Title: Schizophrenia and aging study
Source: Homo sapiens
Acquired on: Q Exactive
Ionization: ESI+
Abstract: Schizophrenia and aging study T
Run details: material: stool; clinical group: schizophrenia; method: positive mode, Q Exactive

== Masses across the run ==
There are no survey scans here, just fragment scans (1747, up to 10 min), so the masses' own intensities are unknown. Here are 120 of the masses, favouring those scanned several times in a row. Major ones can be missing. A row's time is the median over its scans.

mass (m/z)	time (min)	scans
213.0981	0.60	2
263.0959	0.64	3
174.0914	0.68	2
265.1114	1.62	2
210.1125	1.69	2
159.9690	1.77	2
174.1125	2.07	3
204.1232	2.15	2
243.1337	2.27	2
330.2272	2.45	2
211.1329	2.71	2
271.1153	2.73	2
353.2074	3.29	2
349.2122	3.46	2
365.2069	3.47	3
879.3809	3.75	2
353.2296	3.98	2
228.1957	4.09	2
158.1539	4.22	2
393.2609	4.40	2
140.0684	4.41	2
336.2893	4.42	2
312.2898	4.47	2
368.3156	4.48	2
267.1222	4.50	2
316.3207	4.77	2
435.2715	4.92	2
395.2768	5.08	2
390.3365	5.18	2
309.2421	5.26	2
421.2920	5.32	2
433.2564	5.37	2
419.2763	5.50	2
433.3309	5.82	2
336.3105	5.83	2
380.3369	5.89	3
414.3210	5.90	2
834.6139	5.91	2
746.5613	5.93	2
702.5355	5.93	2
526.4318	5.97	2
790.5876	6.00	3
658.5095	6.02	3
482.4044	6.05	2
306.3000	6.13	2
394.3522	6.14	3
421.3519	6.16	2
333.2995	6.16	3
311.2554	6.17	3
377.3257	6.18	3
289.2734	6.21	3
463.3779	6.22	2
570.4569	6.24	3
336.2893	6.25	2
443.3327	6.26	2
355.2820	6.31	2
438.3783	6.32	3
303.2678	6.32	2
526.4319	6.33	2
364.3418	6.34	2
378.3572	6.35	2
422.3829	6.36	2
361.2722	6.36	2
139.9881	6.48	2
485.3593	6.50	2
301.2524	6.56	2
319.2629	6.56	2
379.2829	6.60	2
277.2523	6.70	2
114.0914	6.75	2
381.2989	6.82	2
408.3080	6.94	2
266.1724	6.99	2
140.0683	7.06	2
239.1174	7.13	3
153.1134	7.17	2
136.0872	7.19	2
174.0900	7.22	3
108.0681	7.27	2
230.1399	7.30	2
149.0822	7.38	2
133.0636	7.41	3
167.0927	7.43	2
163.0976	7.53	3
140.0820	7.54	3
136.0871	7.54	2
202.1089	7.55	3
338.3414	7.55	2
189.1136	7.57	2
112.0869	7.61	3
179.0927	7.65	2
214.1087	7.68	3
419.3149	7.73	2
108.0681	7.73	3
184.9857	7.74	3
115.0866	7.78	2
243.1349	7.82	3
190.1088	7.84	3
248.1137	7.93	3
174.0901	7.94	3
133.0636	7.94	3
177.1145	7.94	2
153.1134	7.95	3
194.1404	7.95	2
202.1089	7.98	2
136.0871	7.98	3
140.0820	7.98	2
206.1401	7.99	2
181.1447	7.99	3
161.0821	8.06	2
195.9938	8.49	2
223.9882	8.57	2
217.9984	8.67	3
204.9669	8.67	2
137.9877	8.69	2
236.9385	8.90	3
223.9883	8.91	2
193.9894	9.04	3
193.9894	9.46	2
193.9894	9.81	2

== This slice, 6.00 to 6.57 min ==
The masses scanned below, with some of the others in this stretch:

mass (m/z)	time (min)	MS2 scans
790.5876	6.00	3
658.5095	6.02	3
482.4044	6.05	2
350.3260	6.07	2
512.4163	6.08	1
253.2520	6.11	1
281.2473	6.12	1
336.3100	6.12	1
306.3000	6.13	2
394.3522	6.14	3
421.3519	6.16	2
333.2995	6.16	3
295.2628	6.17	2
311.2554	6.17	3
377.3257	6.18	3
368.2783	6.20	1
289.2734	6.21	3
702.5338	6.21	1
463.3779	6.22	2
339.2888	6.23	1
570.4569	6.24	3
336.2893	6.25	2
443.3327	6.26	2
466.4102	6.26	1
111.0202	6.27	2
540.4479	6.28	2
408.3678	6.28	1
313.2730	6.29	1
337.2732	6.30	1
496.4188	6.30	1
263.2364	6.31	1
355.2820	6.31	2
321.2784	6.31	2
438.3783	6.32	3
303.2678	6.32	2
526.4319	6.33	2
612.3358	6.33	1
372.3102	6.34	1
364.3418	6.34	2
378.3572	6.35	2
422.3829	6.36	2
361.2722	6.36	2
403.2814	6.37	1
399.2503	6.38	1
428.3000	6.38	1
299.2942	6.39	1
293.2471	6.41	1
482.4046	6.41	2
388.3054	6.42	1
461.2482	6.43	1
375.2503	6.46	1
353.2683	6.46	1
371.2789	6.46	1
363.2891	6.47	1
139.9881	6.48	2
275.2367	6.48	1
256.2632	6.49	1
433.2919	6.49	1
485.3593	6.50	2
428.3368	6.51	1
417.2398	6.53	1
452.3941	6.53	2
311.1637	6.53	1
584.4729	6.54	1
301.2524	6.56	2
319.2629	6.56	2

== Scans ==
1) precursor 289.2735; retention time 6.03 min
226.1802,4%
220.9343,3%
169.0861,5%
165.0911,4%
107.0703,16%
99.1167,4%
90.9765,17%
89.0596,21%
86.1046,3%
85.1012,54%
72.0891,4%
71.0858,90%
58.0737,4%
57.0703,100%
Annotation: C17H37O3+; most likely C17H36O3 as [M+H]+. No structure assigned. Class: Organooxygen compounds.
Structure candidates for C17H36O3 [M+H]+, most likely first:
  2-(2-tridecoxyethoxy)ethanol, CCCCCCCCCCCCCOCCOCCO, p=27%
  not listed, p=73%
Peak formulas, by exact mass:
  57.0703 C4H9+
  71.0858 C5H11+
  85.1012 C6H13+
  107.0703 C4H11O3+

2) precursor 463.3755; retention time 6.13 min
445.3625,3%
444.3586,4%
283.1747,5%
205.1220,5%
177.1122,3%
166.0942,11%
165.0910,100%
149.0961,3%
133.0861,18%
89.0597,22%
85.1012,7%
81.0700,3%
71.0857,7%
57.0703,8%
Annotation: C29H51O4+; most likely C29H50O4 as [M+H]+. No structure assigned. Class: Prenol lipids.
Peak formulas, by exact mass:
  57.0703 C4H9+
  71.0857 C5H11+
  85.1012 C6H13+
  165.0910 C10H13O2+
  205.1220 C13H17O2+

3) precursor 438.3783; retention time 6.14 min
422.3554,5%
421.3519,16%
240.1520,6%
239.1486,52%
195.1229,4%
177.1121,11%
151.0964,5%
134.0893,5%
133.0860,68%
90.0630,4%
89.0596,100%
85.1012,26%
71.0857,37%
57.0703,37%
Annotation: C23H52NO6+; most likely C23H48O6 as [M+NH4]+. No structure assigned. Class: Organooxygen compounds.
Peak formulas, by exact mass:
  57.0703 C4H9+
  71.0857 C5H11+
  85.1012 C6H13+
  151.0964 C6H15O4+
  195.1229 C8H19O5+
  239.1486 C10H23O6+
  421.3519 C23H49O6+

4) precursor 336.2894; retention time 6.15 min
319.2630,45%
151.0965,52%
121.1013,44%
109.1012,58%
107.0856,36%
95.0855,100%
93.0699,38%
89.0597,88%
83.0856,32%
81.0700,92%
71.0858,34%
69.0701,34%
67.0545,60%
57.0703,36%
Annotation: Composition C21H38NO2+; not identified further.
Peak formulas, by exact mass:
  57.0703 C4H9+
  67.0545 C5H7+
  69.0701 C5H9+
  71.0858 C5H11+
  81.0700 C6H9+
  83.0856 C6H11+
  93.0699 C7H9+
  95.0855 C7H11+
  107.0856 C8H11+
  109.1012 C8H13+
  121.1013 C9H13+
  319.2630 C21H35O2+

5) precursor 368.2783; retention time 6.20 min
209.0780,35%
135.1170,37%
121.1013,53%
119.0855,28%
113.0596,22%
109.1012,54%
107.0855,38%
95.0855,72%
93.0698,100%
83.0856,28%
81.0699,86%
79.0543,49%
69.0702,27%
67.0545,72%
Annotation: C21H38NO4+; most likely C21H34O4 as [M+NH4]+. No structure assigned.
Peak formulas, by exact mass:
  67.0545 C5H7+
  69.0702 C5H9+
  79.0543 C6H7+
  81.0699 C6H9+
  83.0856 C6H11+
  93.0698 C7H9+
  95.0855 C7H11+
  107.0855 C8H11+
  109.1012 C8H13+
  113.0596 C6H9O2+
  119.0855 C9H11+
  121.1013 C9H13+
  135.1170 C10H15+

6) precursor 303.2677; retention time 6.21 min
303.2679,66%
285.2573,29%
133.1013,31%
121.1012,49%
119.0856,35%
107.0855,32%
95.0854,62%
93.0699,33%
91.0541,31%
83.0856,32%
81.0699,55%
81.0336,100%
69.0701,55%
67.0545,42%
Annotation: Composition C21H35O+; not identified further.
Peak formulas, by exact mass:
  67.0545 C5H7+
  69.0701 C5H9+
  81.0336 C5H5O+
  81.0699 C6H9+
  83.0856 C6H11+
  91.0541 C7H7+
  93.0699 C7H9+
  95.0854 C7H11+
  107.0855 C8H11+
  119.0856 C9H11+
  121.1012 C9H13+
  133.1013 C10H13+
  285.2573 C21H33+
  303.2679 C21H35O+ precursor

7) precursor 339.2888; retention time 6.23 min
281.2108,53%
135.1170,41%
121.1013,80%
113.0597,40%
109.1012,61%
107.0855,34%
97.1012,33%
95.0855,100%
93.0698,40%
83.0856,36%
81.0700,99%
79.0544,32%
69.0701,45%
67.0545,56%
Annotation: Composition C21H39O3+; not identified further.
Peak formulas, by exact mass:
  67.0545 C5H7+
  69.0701 C5H9+
  79.0544 C6H7+
  81.0700 C6H9+
  83.0856 C6H11+
  93.0698 C7H9+
  95.0855 C7H11+
  97.1012 C7H13+
  107.0855 C8H11+
  109.1012 C8H13+
  113.0597 C6H9O2+
  121.1013 C9H13+
  135.1170 C10H15+
  281.2108 C17H29O3+

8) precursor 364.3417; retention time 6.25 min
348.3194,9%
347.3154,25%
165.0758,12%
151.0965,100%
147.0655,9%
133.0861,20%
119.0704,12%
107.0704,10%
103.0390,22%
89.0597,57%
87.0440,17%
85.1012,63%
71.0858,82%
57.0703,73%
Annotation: C20H46NO4+; most likely C20H42O4 as [M+NH4]+. No structure assigned. Class: Organooxygen compounds.
Structure candidates for C20H42O4 [M+NH4]+, most likely first:
  2-[2-(2-tetradecoxyethoxy)ethoxy]ethanol, CCCCCCCCCCCCCCOCCOCCOCCO, p=44%
  not listed, p=56%
Peak formulas, by exact mass:
  57.0703 C4H9+
  71.0858 C5H11+
  85.1012 C6H13+
  87.0440 C4H7O2+
  103.0390 C4H7O3+
  107.0704 C4H11O3+
  119.0704 C5H11O3+
  151.0965 C6H15O4+
  347.3154 C20H43O4+

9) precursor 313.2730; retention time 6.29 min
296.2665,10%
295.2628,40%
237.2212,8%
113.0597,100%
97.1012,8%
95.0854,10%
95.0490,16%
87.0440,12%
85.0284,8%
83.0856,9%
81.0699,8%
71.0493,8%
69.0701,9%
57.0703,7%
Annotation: Composition C19H37O3+; not identified further.
Peak formulas, by exact mass:
  57.0703 C4H9+
  69.0701 C5H9+
  71.0493 C4H7O+
  81.0699 C6H9+
  83.0856 C6H11+
  85.0284 C4H5O2+
  87.0440 C4H7O2+
  95.0490 C6H7O+
  95.0854 C7H11+
  97.1012 C7H13+
  113.0597 C6H9O2+
  237.2212 C16H29O+
  295.2628 C19H35O2+

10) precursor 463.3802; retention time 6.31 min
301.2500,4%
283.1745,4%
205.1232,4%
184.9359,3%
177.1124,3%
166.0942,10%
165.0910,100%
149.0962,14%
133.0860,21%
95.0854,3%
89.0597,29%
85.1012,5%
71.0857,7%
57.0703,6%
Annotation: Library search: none. No formula scored well. By mass alone: 165.0910 C10H13O2+, 149.0962 C10H13O+, 133.0860 C6H13O3+, 89.0597 C4H9O2+, 85.1012 C6H13+, 71.0857 C5H11+, 57.0703 C4H9+. Often a marker: 133.0860 (polyethylene glycol unit), 89.0597 (polyethylene glycol unit); isomers are possible.

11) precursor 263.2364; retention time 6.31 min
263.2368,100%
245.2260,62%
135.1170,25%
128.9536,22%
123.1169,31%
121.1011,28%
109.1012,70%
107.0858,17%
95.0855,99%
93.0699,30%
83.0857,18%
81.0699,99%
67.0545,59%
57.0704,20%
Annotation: Composition C18H31O+; not identified further. Class: Fatty Acyls.
Peak formulas, by exact mass:
  57.0704 C4H9+
  67.0545 C5H7+
  81.0699 C6H9+
  83.0857 C6H11+
  93.0699 C7H9+
  95.0855 C7H11+
  107.0858 C8H11+
  109.1012 C8H13+
  121.1011 C9H13+
  123.1169 C9H15+
  135.1170 C10H15+
  245.2260 C18H29+
  263.2368 C18H31O+ precursor

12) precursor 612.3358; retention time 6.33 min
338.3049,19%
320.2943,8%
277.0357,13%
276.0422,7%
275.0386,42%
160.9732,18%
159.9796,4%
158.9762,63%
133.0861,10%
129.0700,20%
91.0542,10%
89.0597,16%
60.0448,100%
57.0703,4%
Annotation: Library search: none. No formula scored well. By mass alone: 133.0861 C6H13O3+, 129.0700 C10H9+, 91.0542 C7H7+, 89.0597 C4H9O2+, 60.0448 C2H6NO+. Often a marker: 89.0597 (polyethylene glycol unit); isomers are possible.

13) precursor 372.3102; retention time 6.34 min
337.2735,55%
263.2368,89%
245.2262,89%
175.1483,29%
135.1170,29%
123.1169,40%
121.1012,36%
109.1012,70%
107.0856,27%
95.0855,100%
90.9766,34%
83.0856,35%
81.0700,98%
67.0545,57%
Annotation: [M+NH4]+ of C21H38O4. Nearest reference: MG 18:2; the fit is partial. Belongs to monoacylglycerol.
Peak formulas, by exact mass:
  81.0700 C6H9+
  83.0856 C6H11+
  95.0855 C7H11+
  107.0856 C8H11+
  109.1012 C8H13+
  121.1012 C9H13+
  123.1169 C9H15+
  135.1170 C10H15+
  175.1483 C13H19+
  245.2262 C18H29+
  263.2368 C18H31O+
  337.2735 C21H37O3+

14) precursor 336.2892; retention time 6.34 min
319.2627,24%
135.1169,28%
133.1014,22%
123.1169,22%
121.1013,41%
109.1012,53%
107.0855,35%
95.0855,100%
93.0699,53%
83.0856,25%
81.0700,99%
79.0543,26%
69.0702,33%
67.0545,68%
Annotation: Composition C21H38NO2+; not identified further.
Peak formulas, by exact mass:
  67.0545 C5H7+
  69.0702 C5H9+
  79.0543 C6H7+
  81.0700 C6H9+
  83.0856 C6H11+
  93.0699 C7H9+
  95.0855 C7H11+
  107.0855 C8H11+
  109.1012 C8H13+
  121.1013 C9H13+
  123.1169 C9H15+
  133.1014 C10H13+
  135.1169 C10H15+
  319.2627 C21H35O2+

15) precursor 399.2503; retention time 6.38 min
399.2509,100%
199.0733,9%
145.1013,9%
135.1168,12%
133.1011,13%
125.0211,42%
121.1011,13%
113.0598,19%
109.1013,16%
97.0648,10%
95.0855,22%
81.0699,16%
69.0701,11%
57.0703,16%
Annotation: Best ion formula, uncertain: C23H36NaO4+.
Peak formulas, by exact mass:
  57.0703 C4H9+
  69.0701 C5H9+
  81.0699 C6H9+
  95.0855 C7H11+
  97.0648 C6H9O+
  109.1013 C8H13+
  113.0598 C6H9O2+
  121.1011 C9H13+
  125.0211 C4H6NaO3+
  133.1011 C10H13+
  135.1168 C10H15+
  145.1013 C11H13+
  199.0733 C11H12NaO2+
  399.2509 C23H36NaO4+ precursor

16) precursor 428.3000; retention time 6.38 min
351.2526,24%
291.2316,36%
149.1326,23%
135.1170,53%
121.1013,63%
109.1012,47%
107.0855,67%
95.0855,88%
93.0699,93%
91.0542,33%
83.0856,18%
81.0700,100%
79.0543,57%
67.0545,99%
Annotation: C23H42NO6+; most likely C23H38O6 as [M+NH4]+. No structure assigned. Class: Fatty Acyls.
Peak formulas, by exact mass:
  67.0545 C5H7+
  79.0543 C6H7+
  81.0700 C6H9+
  83.0856 C6H11+
  91.0542 C7H7+
  93.0699 C7H9+
  95.0855 C7H11+
  107.0855 C8H11+
  109.1012 C8H13+
  121.1013 C9H13+
  135.1170 C10H15+
  149.1326 C11H17+
  291.2316 C19H31O2+
  351.2526 C21H35O4+

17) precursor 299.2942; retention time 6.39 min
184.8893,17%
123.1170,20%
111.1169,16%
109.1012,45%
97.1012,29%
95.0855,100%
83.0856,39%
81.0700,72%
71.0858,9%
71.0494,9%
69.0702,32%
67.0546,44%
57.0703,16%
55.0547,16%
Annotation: C19H39O2+; most likely C19H38O2 as [M+H]+. No structure assigned.
Structure candidates for C19H38O2 [M+H]+, most likely first:
  nonadec-10-ene-1,2-diol, CCCCCCCCC=CCCCCCCCC(O)CO, p=7%
  10-hydroxynonadecan-2-one, CCCCCCCCCC(O)CCCCCCCC(C)=O, p=5%
  not listed, p=88%
Peak formulas, by exact mass:
  55.0547 C4H7+
  57.0703 C4H9+
  67.0546 C5H7+
  69.0702 C5H9+
  71.0494 C4H7O+
  71.0858 C5H11+
  81.0700 C6H9+
  83.0856 C6H11+
  95.0855 C7H11+
  97.1012 C7H13+
  109.1012 C8H13+
  111.1169 C8H15+
  123.1170 C9H15+

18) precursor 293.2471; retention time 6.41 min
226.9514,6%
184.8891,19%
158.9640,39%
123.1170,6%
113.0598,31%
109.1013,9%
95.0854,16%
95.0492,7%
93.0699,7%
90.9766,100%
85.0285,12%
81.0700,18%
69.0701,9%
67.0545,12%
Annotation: Best ion formula, uncertain: C19H33O2+. Some main peaks are unassigned, so the spectrum may be mixed.

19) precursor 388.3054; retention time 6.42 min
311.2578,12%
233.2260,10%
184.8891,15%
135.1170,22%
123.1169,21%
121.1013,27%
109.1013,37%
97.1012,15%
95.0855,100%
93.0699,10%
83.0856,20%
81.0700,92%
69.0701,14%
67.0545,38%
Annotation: Tentatively 1,4r-diacetoxy-2r-hydroxy-n-heptadeca-16-ene, C=CCCCCCCCCCCCC(CC(O)COC(C)=O)OC(C)=O or a related isomer (C21H38O5, [M+NH4]+). Class: Fatty Acyls.
Structure candidates for C21H38O5 [M+NH4]+, most likely first:
  1,4r-diacetoxy-2r-hydroxy-n-heptadeca-16-ene, C=CCCCCCCCCCCCC(CC(O)COC(C)=O)OC(C)=O, p=23%
  1,2r-diacetoxy-4r-hydroxy-n-heptadeca-16-ene, C=CCCCCCCCCCCCC(O)CC(COC(C)=O)OC(C)=O, p=10%
  [(2R,4R)-2-acetyloxy-1-hydroxyheptadec-16-en-4-yl] acetate, C=CCCCCCCCCCCCC(CC(CO)OC(C)=O)OC(C)=O, p=6%
  not listed, p=61%
Peak formulas, by exact mass:
  67.0545 C5H7+
  69.0701 C5H9+
  81.0700 C6H9+
  83.0856 C6H11+
  93.0699 C7H9+
  95.0855 C7H11+
  97.1012 C7H13+
  109.1013 C8H13+
  121.1013 C9H13+
  123.1169 C9H15+
  135.1170 C10H15+
  311.2578 C19H35O3+

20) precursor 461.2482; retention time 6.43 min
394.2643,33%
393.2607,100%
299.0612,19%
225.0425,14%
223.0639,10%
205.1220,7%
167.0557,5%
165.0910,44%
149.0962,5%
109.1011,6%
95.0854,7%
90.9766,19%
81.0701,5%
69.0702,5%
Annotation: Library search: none. No formula scored well. By mass alone: 165.0910 C10H13O2+, 149.0962 C10H13O+, 109.1011 C8H13+, 95.0854 C7H11+, 81.0701 C6H9+, 69.0702 C5H9+.

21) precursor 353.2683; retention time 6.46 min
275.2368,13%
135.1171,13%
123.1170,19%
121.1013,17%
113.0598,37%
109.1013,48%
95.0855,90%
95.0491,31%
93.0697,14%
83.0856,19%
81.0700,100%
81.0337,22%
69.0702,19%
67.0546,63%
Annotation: Composition C21H37O4+; not identified further.
Peak formulas, by exact mass:
  67.0546 C5H7+
  69.0702 C5H9+
  81.0337 C5H5O+
  81.0700 C6H9+
  83.0856 C6H11+
  93.0697 C7H9+
  95.0491 C6H7O+
  95.0855 C7H11+
  109.1013 C8H13+
  113.0598 C6H9O2+
  121.1013 C9H13+
  123.1170 C9H15+
  135.1171 C10H15+
  275.2368 C19H31O+

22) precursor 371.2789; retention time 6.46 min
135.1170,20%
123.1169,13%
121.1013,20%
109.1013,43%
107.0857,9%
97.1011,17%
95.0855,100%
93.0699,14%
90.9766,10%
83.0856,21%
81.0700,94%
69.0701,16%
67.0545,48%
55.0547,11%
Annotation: Elutes with scan 19, and together they fit one molecule, C21H38O5, as [M+NH4]+ there and [M+H]+ here. That would make the ion C21H39O5+.
Peak formulas, by exact mass:
  55.0547 C4H7+
  67.0545 C5H7+
  69.0701 C5H9+
  81.0700 C6H9+
  83.0856 C6H11+
  93.0699 C7H9+
  95.0855 C7H11+
  97.1011 C7H13+
  107.0857 C8H11+
  109.1013 C8H13+
  121.1013 C9H13+
  123.1169 C9H15+
  135.1170 C10H15+

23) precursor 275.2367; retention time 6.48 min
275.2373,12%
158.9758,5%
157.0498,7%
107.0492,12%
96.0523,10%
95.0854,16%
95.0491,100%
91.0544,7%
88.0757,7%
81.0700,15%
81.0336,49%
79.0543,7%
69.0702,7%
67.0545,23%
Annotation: Composition C19H31O+; not identified further.
Peak formulas, by exact mass:
  67.0545 C5H7+
  69.0702 C5H9+
  79.0543 C6H7+
  81.0336 C5H5O+
  81.0700 C6H9+
  91.0544 C7H7+
  95.0491 C6H7O+
  95.0854 C7H11+
  107.0492 C7H7O+
  275.2373 C19H31O+ precursor

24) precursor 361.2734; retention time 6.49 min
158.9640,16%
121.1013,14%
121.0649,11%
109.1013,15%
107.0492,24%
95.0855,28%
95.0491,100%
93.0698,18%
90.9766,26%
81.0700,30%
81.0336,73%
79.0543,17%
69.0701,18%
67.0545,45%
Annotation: Composition C23H37O3+; not identified further.
Peak formulas, by exact mass:
  67.0545 C5H7+
  69.0701 C5H9+
  79.0543 C6H7+
  81.0336 C5H5O+
  81.0700 C6H9+
  93.0698 C7H9+
  95.0491 C6H7O+
  95.0855 C7H11+
  107.0492 C7H7O+
  109.1013 C8H13+
  121.0649 C8H9O+
  121.1013 C9H13+

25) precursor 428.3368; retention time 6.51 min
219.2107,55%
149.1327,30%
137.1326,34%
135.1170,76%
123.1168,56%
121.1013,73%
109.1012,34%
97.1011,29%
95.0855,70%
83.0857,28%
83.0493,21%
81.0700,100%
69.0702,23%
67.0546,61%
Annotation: Composition C24H46NO5+; not identified further.
Peak formulas, by exact mass:
  67.0546 C5H7+
  69.0702 C5H9+
  81.0700 C6H9+
  83.0493 C5H7O+
  83.0857 C6H11+
  95.0855 C7H11+
  97.1011 C7H13+
  109.1012 C8H13+
  121.1013 C9H13+
  123.1168 C9H15+
  135.1170 C10H15+
  137.1326 C10H17+
  149.1327 C11H17+
  219.2107 C16H27+

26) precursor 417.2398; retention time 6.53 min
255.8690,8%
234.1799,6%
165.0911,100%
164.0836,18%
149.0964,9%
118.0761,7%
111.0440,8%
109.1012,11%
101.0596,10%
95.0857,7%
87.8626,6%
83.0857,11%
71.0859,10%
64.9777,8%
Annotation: C23H38KO4+; most likely C23H38O4 as [M+K]+. No structure assigned. This ion alone may not settle the call.
Peak formulas, by exact mass:
  71.0859 C5H11+
  83.0857 C6H11+
  95.0857 C7H11+
  101.0596 C5H9O2+
  109.1012 C8H13+
  111.0440 C6H7O2+
  149.0964 C10H13O+
  164.0836 C10H12O2+•
  165.0911 C10H13O2+

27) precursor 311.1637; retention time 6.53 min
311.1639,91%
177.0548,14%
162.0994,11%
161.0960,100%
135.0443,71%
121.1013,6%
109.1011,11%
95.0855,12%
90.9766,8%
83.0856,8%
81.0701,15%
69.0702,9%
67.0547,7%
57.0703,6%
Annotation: C20H22O3, [M+H]+: Avobenzone or an isomer (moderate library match). COc1ccc(C(=O)CC(=O)c2ccc(C(C)(C)C)cc2)cc1. Class: Phenylpropanoids and polyketides > Linear 1,3-diarylpropanoids.
Peak formulas, by exact mass:
  95.0855 C7H11+
  109.1011 C8H13+
  121.1013 C9H13+
  135.0443 C8H7O2+
  161.0960 C11H13O+
  177.0548 C10H9O3+
  311.1639 C20H23O3+ precursor

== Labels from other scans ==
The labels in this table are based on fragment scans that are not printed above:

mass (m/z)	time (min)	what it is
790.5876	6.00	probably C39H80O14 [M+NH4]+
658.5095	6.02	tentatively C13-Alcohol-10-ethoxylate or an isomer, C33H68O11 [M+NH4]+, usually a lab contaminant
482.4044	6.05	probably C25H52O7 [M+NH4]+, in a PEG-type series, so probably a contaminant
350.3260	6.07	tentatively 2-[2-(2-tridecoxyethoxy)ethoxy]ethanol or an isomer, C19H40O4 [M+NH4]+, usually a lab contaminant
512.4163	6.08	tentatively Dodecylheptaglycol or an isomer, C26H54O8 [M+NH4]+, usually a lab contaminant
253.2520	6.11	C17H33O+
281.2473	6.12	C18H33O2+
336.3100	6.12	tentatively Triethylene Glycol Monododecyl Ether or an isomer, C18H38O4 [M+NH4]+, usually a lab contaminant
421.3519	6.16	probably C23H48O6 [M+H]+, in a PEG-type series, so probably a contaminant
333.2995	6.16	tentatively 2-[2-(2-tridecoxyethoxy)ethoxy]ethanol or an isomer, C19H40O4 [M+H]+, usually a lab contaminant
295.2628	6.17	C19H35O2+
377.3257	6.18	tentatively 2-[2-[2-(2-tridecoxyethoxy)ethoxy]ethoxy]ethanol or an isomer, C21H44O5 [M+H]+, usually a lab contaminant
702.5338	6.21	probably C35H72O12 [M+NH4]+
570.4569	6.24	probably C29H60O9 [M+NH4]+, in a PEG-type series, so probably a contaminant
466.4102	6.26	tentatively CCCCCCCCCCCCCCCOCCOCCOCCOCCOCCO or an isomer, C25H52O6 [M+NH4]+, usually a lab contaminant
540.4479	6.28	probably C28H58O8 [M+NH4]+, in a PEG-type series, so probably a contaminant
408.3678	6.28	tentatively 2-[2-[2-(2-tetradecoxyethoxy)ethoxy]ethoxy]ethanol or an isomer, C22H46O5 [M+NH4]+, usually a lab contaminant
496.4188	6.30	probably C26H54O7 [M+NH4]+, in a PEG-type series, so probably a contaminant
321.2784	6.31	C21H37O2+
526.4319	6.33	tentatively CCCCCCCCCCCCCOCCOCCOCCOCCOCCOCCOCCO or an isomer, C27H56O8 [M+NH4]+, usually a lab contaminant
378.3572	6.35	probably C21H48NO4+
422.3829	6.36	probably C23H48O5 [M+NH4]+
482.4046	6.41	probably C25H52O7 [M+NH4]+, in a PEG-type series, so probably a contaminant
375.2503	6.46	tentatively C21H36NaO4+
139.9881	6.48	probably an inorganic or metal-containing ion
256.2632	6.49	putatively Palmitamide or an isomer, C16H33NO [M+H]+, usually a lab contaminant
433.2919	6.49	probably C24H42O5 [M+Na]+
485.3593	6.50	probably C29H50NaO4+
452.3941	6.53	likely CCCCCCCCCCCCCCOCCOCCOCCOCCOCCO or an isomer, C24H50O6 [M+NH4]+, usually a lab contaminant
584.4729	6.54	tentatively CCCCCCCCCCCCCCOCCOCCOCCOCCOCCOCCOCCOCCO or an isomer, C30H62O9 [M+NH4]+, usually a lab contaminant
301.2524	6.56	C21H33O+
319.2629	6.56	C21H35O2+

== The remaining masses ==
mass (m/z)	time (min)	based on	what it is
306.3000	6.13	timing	probably [M+NH4]+ of the molecule that gives 289.2734 (C17H36O3), in a PEG-type series, so probably a contaminant
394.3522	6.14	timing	probably [M+NH4]+ of the molecule that gives 377.3257 (C21H44O5), usually a lab contaminant
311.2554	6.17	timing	probably [M+Na]+ of the molecule that gives 289.2734 (C17H36O3), in a PEG-type series, so probably a contaminant
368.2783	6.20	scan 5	probably C21H34O4 [M+NH4]+
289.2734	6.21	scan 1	probably C17H36O3 [M+H]+, in a PEG-type series, so probably a contaminant
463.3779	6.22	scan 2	probably C29H50O4 [M+H]+
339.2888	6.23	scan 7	C21H39O3+
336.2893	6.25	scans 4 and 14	C21H38NO2+
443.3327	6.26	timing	probably [M+Na]+ of the molecule that gives 438.3783 (C23H48O6), in a PEG-type series, so probably a contaminant
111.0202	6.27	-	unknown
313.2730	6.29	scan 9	C19H37O3+
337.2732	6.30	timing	probably [M+H-H2O]+ of the molecule that gives 372.3102 (tentatively MG 18:2 or an isomer)
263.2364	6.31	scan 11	C18H31O+
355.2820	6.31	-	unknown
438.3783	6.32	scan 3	probably C23H48O6 [M+NH4]+, in a PEG-type series, so probably a contaminant
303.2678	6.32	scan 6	C21H35O+
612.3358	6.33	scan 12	unknown
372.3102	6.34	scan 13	tentatively MG 18:2 or an isomer, C21H38O4 [M+NH4]+
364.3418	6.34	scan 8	probably C20H42O4 [M+NH4]+, in a PEG-type series, so probably a contaminant
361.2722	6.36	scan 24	C23H37O3+
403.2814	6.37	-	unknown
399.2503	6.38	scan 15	tentatively C23H36NaO4+
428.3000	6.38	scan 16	probably C23H38O6 [M+NH4]+
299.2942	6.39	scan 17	probably C19H38O2 [M+H]+
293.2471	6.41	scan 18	tentatively C19H33O2+ (the spectrum may be mixed)
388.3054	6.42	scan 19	tentatively 1,4r-diacetoxy-2r-hydroxy-n-heptadeca-16-ene or an isomer, C21H38O5 [M+NH4]+
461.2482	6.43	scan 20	unknown
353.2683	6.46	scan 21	C21H37O4+
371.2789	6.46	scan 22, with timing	probably [M+H]+ of the molecule that gives 388.3054 (tentatively 1,4r-diacetoxy-2r-hydroxy-n-heptadeca-16-ene or an isomer)
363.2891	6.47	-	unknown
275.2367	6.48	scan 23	C19H31O+
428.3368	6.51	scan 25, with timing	probably [M+NH4]+ of the molecule that gives 433.2919 (C24H42O5)
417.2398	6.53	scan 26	probably C23H38O4 [M+K]+
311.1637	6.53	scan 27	tentatively Avobenzone or an isomer, C20H22O3 [M+H]+

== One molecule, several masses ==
- At 6.18 min, 2 masses probably come from one molecule, tentatively 2-[2-[2-(2-tridecoxyethoxy)ethoxy]ethoxy]ethanol or an isomer (C21H44O5), usually a lab contaminant: 377.3257 [M+H]+ and 394.3522 [M+NH4]+.
- At 6.21 min, 3 masses probably come from one molecule, C17H36O3, in a PEG-type series, so probably a contaminant: 289.2734 [M+H]+, 311.2554 [M+Na]+ and 306.3000 [M+NH4]+.
- At 6.32 min, 2 masses probably come from one molecule, C23H48O6, in a PEG-type series, so probably a contaminant: 438.3783 [M+NH4]+ and 443.3327 [M+Na]+.
- At 6.34 min, 2 masses probably come from one molecule, tentatively MG 18:2 or an isomer (C21H38O4): 372.3102 [M+NH4]+ and 337.2732 [M+H-H2O]+.
- At 6.42 min, 2 masses probably come from one molecule, tentatively 1,4r-diacetoxy-2r-hydroxy-n-heptadeca-16-ene or an isomer (C21H38O5): 388.3054 [M+NH4]+ and 371.2789 [M+H]+.
- At 6.49 min, 2 masses probably come from one molecule, C24H42O5: 433.2919 [M+Na]+ and 428.3368 [M+NH4]+.